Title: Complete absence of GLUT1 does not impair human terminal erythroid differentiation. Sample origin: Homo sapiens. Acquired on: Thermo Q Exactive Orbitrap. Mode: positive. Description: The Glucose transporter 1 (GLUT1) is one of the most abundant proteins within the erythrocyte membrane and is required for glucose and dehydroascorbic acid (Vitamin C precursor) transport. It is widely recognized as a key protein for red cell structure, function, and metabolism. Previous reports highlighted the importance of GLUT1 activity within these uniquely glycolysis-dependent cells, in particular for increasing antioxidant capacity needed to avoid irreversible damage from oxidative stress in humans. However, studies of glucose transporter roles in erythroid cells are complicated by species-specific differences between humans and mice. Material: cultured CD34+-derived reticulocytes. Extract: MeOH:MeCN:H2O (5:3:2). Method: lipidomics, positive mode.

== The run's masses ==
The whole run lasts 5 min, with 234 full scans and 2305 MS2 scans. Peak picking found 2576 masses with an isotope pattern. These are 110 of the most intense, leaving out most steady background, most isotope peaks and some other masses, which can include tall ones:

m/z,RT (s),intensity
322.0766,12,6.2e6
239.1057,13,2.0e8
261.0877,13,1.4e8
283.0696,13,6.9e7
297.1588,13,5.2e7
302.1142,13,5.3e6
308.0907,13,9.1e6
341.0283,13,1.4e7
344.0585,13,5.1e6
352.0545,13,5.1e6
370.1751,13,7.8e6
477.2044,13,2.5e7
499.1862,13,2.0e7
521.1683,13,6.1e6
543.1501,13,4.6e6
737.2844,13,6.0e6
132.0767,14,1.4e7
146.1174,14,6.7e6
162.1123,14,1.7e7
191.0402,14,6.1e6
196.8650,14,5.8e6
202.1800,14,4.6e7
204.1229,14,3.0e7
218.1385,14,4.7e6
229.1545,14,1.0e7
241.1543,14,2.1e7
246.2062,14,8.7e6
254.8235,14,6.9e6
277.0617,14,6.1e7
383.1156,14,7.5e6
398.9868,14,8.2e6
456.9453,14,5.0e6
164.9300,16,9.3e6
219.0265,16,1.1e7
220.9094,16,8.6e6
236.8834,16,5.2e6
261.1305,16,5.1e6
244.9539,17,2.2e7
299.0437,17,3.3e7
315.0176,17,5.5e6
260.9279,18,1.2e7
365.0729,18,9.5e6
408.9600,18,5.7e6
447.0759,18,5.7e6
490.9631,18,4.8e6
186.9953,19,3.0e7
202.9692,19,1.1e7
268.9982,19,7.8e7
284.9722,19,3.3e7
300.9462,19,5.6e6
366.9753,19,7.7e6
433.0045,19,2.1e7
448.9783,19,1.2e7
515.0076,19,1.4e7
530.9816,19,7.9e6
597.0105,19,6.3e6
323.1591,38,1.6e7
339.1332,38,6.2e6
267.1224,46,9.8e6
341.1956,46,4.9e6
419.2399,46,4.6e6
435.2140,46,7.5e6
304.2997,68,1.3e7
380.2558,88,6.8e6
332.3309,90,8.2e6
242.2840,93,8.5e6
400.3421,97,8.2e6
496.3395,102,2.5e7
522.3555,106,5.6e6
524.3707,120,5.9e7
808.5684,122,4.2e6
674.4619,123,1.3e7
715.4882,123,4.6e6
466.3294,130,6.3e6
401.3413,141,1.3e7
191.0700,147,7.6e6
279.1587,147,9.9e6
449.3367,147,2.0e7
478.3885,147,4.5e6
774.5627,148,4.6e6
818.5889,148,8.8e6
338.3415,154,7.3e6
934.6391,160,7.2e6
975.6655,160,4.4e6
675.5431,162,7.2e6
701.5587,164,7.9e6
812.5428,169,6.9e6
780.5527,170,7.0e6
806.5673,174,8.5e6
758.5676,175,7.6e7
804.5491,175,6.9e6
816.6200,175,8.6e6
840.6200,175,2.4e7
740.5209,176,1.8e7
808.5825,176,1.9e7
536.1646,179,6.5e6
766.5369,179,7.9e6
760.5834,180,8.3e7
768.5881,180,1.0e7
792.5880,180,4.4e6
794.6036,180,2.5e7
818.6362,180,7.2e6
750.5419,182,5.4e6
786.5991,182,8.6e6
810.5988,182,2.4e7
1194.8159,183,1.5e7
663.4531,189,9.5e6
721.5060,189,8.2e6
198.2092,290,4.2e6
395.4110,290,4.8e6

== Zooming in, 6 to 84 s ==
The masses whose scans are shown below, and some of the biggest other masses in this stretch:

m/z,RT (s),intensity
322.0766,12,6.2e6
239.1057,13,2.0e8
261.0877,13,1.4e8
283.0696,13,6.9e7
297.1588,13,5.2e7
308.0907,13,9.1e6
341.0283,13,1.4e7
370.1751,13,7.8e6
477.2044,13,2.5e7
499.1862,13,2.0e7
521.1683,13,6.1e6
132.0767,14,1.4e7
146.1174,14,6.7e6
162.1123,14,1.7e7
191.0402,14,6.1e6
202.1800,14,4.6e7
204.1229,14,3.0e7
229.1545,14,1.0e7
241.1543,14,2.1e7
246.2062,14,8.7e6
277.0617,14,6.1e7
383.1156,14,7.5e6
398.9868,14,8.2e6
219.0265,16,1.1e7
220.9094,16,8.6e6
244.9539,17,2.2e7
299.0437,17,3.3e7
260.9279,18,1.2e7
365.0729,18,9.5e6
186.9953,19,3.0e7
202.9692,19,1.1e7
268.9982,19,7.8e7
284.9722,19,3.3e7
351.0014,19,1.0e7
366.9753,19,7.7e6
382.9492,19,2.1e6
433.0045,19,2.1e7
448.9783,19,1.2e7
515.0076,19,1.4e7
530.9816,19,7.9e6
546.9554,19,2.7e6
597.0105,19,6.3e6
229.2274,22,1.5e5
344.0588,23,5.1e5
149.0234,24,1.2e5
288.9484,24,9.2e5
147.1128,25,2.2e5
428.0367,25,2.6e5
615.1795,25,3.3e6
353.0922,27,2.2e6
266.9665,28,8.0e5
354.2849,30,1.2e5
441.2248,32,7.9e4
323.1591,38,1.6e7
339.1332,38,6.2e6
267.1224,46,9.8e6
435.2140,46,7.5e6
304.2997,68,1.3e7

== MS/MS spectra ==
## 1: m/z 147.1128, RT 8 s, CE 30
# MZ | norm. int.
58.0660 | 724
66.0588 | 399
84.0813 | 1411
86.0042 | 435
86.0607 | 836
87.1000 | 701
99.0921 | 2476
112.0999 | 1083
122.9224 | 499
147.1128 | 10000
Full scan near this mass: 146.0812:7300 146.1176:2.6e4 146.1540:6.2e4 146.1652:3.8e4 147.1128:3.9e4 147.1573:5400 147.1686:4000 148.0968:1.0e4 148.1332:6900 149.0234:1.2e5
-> Composition C6H15N2O2+; not identified further. (p = 1.00)

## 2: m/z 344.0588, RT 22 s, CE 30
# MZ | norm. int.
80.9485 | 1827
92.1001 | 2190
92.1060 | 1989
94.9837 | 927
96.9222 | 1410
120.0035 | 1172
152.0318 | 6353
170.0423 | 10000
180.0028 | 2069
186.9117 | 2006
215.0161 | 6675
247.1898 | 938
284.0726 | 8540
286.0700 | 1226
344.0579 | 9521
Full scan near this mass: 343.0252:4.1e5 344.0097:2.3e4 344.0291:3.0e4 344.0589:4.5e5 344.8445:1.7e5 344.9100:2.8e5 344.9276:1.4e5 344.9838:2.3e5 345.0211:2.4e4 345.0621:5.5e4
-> Mass differences fit C5H7NO3 to 215.0161. Best ion formula, uncertain: C11H15NNaO10+. A better scan would help confirm this. (p = 0.85)

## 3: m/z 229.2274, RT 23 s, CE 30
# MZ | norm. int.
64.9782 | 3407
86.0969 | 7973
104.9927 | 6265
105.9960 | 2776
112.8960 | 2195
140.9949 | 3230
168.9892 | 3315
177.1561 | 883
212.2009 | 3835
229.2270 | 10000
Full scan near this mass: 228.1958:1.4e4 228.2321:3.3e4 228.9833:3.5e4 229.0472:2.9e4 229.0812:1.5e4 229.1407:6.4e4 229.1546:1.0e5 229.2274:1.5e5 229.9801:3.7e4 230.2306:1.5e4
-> Mass differences fit NH3 to 212.2009. C13H29N2O+; most likely C13H28N2O as [M+H]+. No structure assigned. The spectrum may be mixed.

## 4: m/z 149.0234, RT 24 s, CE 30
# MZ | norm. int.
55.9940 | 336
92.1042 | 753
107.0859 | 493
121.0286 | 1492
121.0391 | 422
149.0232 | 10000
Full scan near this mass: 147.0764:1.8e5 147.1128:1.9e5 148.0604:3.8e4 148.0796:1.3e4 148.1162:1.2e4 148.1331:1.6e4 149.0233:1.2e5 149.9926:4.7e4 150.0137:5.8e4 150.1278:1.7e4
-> Mass differences fit CO to 121.0286. Best ion formula, uncertain: C8H5O3+.

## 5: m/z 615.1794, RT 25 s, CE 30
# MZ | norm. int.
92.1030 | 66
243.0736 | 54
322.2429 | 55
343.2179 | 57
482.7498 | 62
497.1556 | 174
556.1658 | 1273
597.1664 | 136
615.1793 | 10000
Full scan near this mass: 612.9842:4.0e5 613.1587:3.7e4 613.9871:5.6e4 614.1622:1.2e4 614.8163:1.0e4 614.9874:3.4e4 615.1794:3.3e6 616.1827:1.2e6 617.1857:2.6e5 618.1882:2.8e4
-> C30H34BrF2N4O3+ fits the precursor's mass; [M+H]+ of C30H33BrF2N4O3. Structure not assigned.

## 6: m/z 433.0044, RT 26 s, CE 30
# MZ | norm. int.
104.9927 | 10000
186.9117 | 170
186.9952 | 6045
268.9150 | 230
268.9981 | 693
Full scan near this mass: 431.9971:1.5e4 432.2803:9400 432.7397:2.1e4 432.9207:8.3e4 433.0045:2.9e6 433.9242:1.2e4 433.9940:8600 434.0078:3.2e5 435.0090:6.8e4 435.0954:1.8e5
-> Probably not a sample metabolite as such: salt cluster ion, C10H15O10Na6+. (p = 0.87)

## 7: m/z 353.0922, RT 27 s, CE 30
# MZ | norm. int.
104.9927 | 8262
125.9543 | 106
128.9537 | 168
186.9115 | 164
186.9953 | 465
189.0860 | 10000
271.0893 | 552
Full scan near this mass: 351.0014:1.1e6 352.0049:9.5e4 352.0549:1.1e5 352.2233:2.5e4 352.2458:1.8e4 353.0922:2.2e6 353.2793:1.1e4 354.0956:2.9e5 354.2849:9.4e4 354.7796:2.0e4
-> Ranked ion formulas (unconfirmed): C12H22N2O6PS+, score 0.32.

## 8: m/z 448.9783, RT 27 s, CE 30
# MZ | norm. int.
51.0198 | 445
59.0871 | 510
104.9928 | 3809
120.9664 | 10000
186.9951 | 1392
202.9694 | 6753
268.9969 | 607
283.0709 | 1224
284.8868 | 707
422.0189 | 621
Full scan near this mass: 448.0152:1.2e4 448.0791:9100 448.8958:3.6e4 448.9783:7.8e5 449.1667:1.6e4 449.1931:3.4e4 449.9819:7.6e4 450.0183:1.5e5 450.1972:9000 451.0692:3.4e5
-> Reads as inorganic or metal-containing ion. (p = 0.80)

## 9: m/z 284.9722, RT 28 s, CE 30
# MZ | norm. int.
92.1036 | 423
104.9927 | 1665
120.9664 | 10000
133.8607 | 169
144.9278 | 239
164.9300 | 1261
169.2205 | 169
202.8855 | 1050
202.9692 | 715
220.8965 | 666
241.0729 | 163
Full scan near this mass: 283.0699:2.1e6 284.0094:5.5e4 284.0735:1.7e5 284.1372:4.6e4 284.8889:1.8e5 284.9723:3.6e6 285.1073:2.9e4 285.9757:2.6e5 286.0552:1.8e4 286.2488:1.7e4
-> Reads as inorganic or metal-containing ion. (p = 0.80)

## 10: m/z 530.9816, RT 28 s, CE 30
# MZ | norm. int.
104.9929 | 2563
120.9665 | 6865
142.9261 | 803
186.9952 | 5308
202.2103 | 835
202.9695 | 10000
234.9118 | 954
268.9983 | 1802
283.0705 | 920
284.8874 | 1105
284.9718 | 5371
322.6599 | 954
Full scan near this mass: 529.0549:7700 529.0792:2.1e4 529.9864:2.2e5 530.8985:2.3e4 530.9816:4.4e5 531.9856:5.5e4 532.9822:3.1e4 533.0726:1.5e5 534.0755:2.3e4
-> Reads as inorganic or metal-containing ion. (p = 0.80)

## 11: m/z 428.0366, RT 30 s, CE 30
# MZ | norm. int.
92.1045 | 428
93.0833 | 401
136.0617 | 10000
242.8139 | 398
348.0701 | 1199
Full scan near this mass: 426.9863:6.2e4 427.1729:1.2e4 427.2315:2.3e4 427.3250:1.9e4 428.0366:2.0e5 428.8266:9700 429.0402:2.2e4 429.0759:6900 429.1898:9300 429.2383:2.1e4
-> Mass differences fit HPO3 to 348.0701. Tentatively Adenosine 5'-diphosphate, Nc1ncnc2c1ncn2C1OC(COP(=O)(O)OP(=O)(O)O)C(O)C1O (C10H15N5O10P2, [M+H]+). (p = 0.50). Likely class: Purine nucleotides.
Chance of each structure for C10H15N5O10P2 [M+H]+: Adenosine 5'-diphosphate, Nc1ncnc2c1ncn2C1OC(COP(=O)(O)OP(=O)(O)O)C(O)C1O 0.50; Adenosine 3',5'-diphosphate, Nc1ncnc2c1ncn2C1OC(COP(=O)(O)O)C(OP(=O)(O)O)C1O 0.05; Nc1ncnc2c1ncn2C1OC(COP(=O)(O)O)C(O)(P(=O)(O)O)C1O 0.03; something else 0.42

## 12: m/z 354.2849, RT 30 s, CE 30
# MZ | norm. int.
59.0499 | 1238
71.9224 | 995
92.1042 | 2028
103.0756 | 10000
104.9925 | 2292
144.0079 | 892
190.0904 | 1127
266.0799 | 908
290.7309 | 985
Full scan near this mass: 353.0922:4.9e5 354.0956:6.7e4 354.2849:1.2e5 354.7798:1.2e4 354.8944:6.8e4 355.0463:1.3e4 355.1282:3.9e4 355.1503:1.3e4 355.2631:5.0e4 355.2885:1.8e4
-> Best ion formula, uncertain: C17H40NO6+. A better scan would help confirm this. (p = 0.70)

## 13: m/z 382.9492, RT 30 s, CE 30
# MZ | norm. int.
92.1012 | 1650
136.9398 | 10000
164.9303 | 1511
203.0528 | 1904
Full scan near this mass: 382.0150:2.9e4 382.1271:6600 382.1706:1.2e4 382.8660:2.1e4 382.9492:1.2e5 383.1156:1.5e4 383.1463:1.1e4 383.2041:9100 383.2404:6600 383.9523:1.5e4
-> Reads as inorganic or metal-containing ion. (p = 0.80)

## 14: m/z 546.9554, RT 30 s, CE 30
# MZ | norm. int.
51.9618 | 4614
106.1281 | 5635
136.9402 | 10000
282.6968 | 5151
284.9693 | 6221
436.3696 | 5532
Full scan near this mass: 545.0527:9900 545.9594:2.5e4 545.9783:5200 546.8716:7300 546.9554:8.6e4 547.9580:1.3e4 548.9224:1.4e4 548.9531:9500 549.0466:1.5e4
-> Reads as inorganic or metal-containing ion. (p = 0.65)

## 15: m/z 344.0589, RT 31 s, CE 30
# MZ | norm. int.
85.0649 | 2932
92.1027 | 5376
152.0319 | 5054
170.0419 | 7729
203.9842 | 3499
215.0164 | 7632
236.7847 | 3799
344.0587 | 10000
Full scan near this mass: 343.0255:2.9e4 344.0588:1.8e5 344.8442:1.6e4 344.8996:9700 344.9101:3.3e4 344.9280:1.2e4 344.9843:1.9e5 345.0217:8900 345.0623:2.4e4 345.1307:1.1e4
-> Mass differences fit C5H7NO3 to 215.0164. C11H15NNaO10+; most likely C11H15NO10 as [M+Na]+. No structure assigned. (p = 0.89). Likely class: Carboxylic acids and derivatives.
Chance of each structure for C11H15NO10 [M+Na]+: NC(CCC(=O)OC(CC(=O)O)(CC(=O)O)C(=O)O)C(=O)O 0.09; NC(CCC(=O)O)C(=O)OC(CC(=O)O)(CC(=O)O)C(=O)O 0.08; O=C(O)CCC(NC(=O)C(O)(CC(=O)O)CC(=O)O)C(=O)O 0.08; O=C(O)CCC(NC(=O)CC(O)(CC(=O)O)C(=O)O)C(=O)O 0.07; NC(CCC(=O)O)C(=O)OC(=O)CC(O)(CC(=O)O)C(=O)O 0.04; something else 0.64

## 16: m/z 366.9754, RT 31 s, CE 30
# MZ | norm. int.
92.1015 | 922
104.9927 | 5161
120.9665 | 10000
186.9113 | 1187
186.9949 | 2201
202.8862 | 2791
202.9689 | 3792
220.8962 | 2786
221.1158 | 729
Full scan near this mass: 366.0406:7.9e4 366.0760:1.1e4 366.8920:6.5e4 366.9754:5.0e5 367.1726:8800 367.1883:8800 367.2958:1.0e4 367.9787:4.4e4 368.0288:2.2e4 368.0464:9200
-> Probably not a sample metabolite as such: salt cluster ion, C6H12O10PNa4+. (p = 0.93)

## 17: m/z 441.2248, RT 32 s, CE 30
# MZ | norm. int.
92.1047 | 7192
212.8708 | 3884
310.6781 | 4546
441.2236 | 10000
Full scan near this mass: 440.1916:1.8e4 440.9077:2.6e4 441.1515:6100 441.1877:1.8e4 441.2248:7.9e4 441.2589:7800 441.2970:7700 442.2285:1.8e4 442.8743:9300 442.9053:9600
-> Composition C24H34NaO6+; not identified further. This ion alone may not settle the call. Much of the strong signal is not assigned to this ion.

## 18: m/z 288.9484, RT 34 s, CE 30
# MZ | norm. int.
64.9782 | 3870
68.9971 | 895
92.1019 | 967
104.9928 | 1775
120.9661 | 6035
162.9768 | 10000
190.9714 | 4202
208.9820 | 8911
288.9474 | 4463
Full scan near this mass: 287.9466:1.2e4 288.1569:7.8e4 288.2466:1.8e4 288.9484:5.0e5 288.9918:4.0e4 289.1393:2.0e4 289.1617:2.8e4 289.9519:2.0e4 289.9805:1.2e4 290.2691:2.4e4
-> Mass differences fit HPO3 to 208.9820, H3PO4 to 190.9714. Tentatively 2,3-Bisphosphoglyceric acid, O=C(O)C(COP(=O)(O)O)OP(=O)(O)O (C3H8O10P2, [M+Na]+). (p = 0.59).
Chance of each structure for C3H8O10P2 [M+Na]+: 2,3-Bisphosphoglyceric acid, O=C(O)C(COP(=O)(O)O)OP(=O)(O)O 0.59; 1,3-Bisphosphoglyceric acid, O=C(OP(=O)(O)O)C(O)COP(=O)(O)O 0.24; O=C(O)C(O)COP(=O)(O)OP(=O)(O)O 0.04; phosphono 3-hydroxy-2-phosphonooxypropanoate, O=C(OP(=O)(O)O)C(CO)OP(=O)(O)O 0.04; something else 0.09

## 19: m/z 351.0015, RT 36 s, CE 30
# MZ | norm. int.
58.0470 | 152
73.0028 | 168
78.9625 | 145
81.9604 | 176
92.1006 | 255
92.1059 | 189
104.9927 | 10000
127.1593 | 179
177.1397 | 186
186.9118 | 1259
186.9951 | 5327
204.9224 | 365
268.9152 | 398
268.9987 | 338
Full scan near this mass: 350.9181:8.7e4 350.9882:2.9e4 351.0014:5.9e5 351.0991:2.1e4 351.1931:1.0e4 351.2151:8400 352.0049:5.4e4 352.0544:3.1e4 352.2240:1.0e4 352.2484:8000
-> Probably not a sample metabolite as such: salt cluster ion, C8H12O8Na5+. (p = 0.97)

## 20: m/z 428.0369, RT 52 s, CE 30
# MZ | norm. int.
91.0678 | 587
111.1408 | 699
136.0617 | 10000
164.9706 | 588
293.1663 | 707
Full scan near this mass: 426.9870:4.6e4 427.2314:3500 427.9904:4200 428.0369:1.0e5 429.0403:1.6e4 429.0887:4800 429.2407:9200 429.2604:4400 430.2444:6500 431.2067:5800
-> Likely Adenosine 3',5'-diphosphate, Nc1ncnc2c1ncn2C1OC(COP(=O)(O)O)C(OP(=O)(O)O)C1O or a close isomer (C10H15N5O10P2, [M+H]+). (p = 0.83). Likely class: Purine nucleotides.
Chance of each structure for C10H15N5O10P2 [M+H]+: Adenosine 3',5'-diphosphate, Nc1ncnc2c1ncn2C1OC(COP(=O)(O)O)C(OP(=O)(O)O)C1O 0.30; Adenosine 5'-diphosphate, Nc1ncnc2c1ncn2C1OC(COP(=O)(O)OP(=O)(O)O)C(O)C1O 0.08; adenosine-2'-5'-diphosphate, Nc1ncnc2c1ncn2C1OC(COP(=O)(O)O)C(O)C1OP(=O)(O)O 0.05; something else 0.57

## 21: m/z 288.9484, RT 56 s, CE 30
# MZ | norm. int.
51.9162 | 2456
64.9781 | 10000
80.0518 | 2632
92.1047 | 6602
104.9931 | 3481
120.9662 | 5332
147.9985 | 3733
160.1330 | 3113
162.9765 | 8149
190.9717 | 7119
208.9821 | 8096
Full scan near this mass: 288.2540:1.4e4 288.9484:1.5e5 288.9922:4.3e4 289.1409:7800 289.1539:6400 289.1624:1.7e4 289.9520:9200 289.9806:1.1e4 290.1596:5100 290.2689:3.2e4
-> Mass differences fit HPO3 to 208.9821, H3PO4 to 190.9717. Tentatively 2,3-Bisphosphoglyceric acid, O=C(O)C(COP(=O)(O)O)OP(=O)(O)O (C3H8O10P2, [M+Na]+). (p = 0.56).
Chance of each structure for C3H8O10P2 [M+Na]+: 2,3-Bisphosphoglyceric acid, O=C(O)C(COP(=O)(O)O)OP(=O)(O)O 0.56; 1,3-Bisphosphoglyceric acid, O=C(OP(=O)(O)O)C(O)COP(=O)(O)O 0.24; O=C(O)C(O)COP(=O)(O)OP(=O)(O)O 0.04; phosphono 3-hydroxy-2-phosphonooxypropanoate, O=C(OP(=O)(O)O)C(CO)OP(=O)(O)O 0.04; something else 0.12

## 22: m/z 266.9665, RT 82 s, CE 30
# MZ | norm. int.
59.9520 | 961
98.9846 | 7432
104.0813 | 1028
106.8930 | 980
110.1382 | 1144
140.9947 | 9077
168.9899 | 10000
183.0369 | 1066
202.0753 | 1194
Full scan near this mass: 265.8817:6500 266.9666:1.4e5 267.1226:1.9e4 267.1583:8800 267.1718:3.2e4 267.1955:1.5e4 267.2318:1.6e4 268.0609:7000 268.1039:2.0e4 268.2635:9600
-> This mass peaks at the same time as that of scan 18, and the two masses fit one molecule, C3H8O10P2, as [M+Na]+ there and [M+H]+ here. Mass differences fit H3PO4 to 168.9899. Tentatively 2,3-Bisphosphoglyceric acid, O=C(O)C(COP(=O)(O)O)OP(=O)(O)O (C3H8O10P2, [M+H]+). (p = 0.56). Likely class: Organic phosphonic acids and derivatives.
Chance of each structure for C3H8O10P2 [M+H]+: 2,3-Bisphosphoglyceric acid, O=C(O)C(COP(=O)(O)O)OP(=O)(O)O 0.56; 1,3-Bisphosphoglyceric acid, O=C(OP(=O)(O)O)C(O)COP(=O)(O)O 0.09; (1,2-dihydroxy-3-oxo-3-phosphonooxypropyl)phosphonic acid, O=C(OP(=O)(O)O)C(O)C(O)P(=O)(O)O 0.03; something else 0.32

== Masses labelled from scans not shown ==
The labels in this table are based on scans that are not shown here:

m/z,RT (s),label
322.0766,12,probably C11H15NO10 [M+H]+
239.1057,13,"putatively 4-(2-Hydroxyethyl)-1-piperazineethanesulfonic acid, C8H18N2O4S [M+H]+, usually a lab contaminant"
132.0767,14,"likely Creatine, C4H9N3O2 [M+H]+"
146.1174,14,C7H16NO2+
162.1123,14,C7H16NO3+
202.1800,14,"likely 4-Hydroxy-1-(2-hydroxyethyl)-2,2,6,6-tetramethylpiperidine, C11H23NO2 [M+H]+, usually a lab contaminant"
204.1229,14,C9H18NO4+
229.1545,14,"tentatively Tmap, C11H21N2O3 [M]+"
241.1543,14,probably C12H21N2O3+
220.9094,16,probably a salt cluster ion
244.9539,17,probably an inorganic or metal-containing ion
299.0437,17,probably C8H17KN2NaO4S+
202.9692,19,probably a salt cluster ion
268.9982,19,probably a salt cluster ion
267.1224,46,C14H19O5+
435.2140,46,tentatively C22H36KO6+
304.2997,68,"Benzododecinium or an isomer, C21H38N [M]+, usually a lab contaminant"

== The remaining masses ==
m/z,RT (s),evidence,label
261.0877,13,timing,"probably [M+Na]+ of the molecule that gives 239.1057 (C8H18N2O4S), usually a lab contaminant"
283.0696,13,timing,"probably [M+2Na-H]+ of the molecule that gives 239.1057 (C8H18N2O4S), usually a lab contaminant"
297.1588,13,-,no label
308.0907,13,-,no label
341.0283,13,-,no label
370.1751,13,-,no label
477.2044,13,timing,"probably [2M+H]+ of the molecule that gives 239.1057 (C8H18N2O4S), usually a lab contaminant"
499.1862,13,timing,"probably [2M+Na]+ of the molecule that gives 239.1057 (C8H18N2O4S), usually a lab contaminant"
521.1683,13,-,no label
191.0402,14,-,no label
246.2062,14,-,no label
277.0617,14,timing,"probably [M+K]+ of the molecule that gives 239.1057 (C8H18N2O4S), usually a lab contaminant"
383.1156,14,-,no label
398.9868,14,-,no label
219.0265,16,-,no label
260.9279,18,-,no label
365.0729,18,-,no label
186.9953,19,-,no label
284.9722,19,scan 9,probably an inorganic or metal-containing ion
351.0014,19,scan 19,probably a salt cluster ion
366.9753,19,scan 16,probably a salt cluster ion
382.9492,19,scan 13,probably an inorganic or metal-containing ion
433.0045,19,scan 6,probably a salt cluster ion
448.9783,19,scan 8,probably an inorganic or metal-containing ion
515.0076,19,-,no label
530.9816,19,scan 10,probably an inorganic or metal-containing ion
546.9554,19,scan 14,probably an inorganic or metal-containing ion
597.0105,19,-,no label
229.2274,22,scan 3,probably C13H28N2O [M+H]+ (the spectrum may be mixed)
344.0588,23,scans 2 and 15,probably C11H15NO10 [M+Na]+
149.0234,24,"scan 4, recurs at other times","tentatively C8H5O3+ (perhaps background, or a peak's tail)"
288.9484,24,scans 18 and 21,"tentatively 2,3-Bisphosphoglyceric acid, C3H8O10P2 [M+Na]+"
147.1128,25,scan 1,C6H15N2O2+
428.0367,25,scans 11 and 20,"likely Adenosine 3',5'-diphosphate or an isomer, C10H15N5O10P2 [M+H]+"
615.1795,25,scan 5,probably C30H33BrF2N4O3 [M+H]+
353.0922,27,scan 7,no label
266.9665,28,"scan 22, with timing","probably [M+H]+ of the molecule that gives 288.9484 (tentatively 2,3-Bisphosphoglyceric acid)"
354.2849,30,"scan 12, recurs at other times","tentatively C17H40NO6+ (perhaps background, or a peak's tail)"
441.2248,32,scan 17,probably C24H34NaO6+ (the spectrum may be mixed)
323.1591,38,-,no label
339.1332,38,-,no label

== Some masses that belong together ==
- At 13 s, 6 masses probably come from one molecule, putatively 4-(2-Hydroxyethyl)-1-piperazineethanesulfonic acid (C8H18N2O4S), usually a lab contaminant: 239.1057 [M+H]+, 261.0877 [M+Na]+, 277.0617 [M+K]+, 283.0696 [M+2Na-H]+, 477.2044 [2M+H]+ and 499.1862 [2M+Na]+.
- At 24 s, 2 masses probably come from one molecule, tentatively 2,3-Bisphosphoglyceric acid (C3H8O10P2): 288.9484 [M+Na]+ and 266.9665 [M+H]+.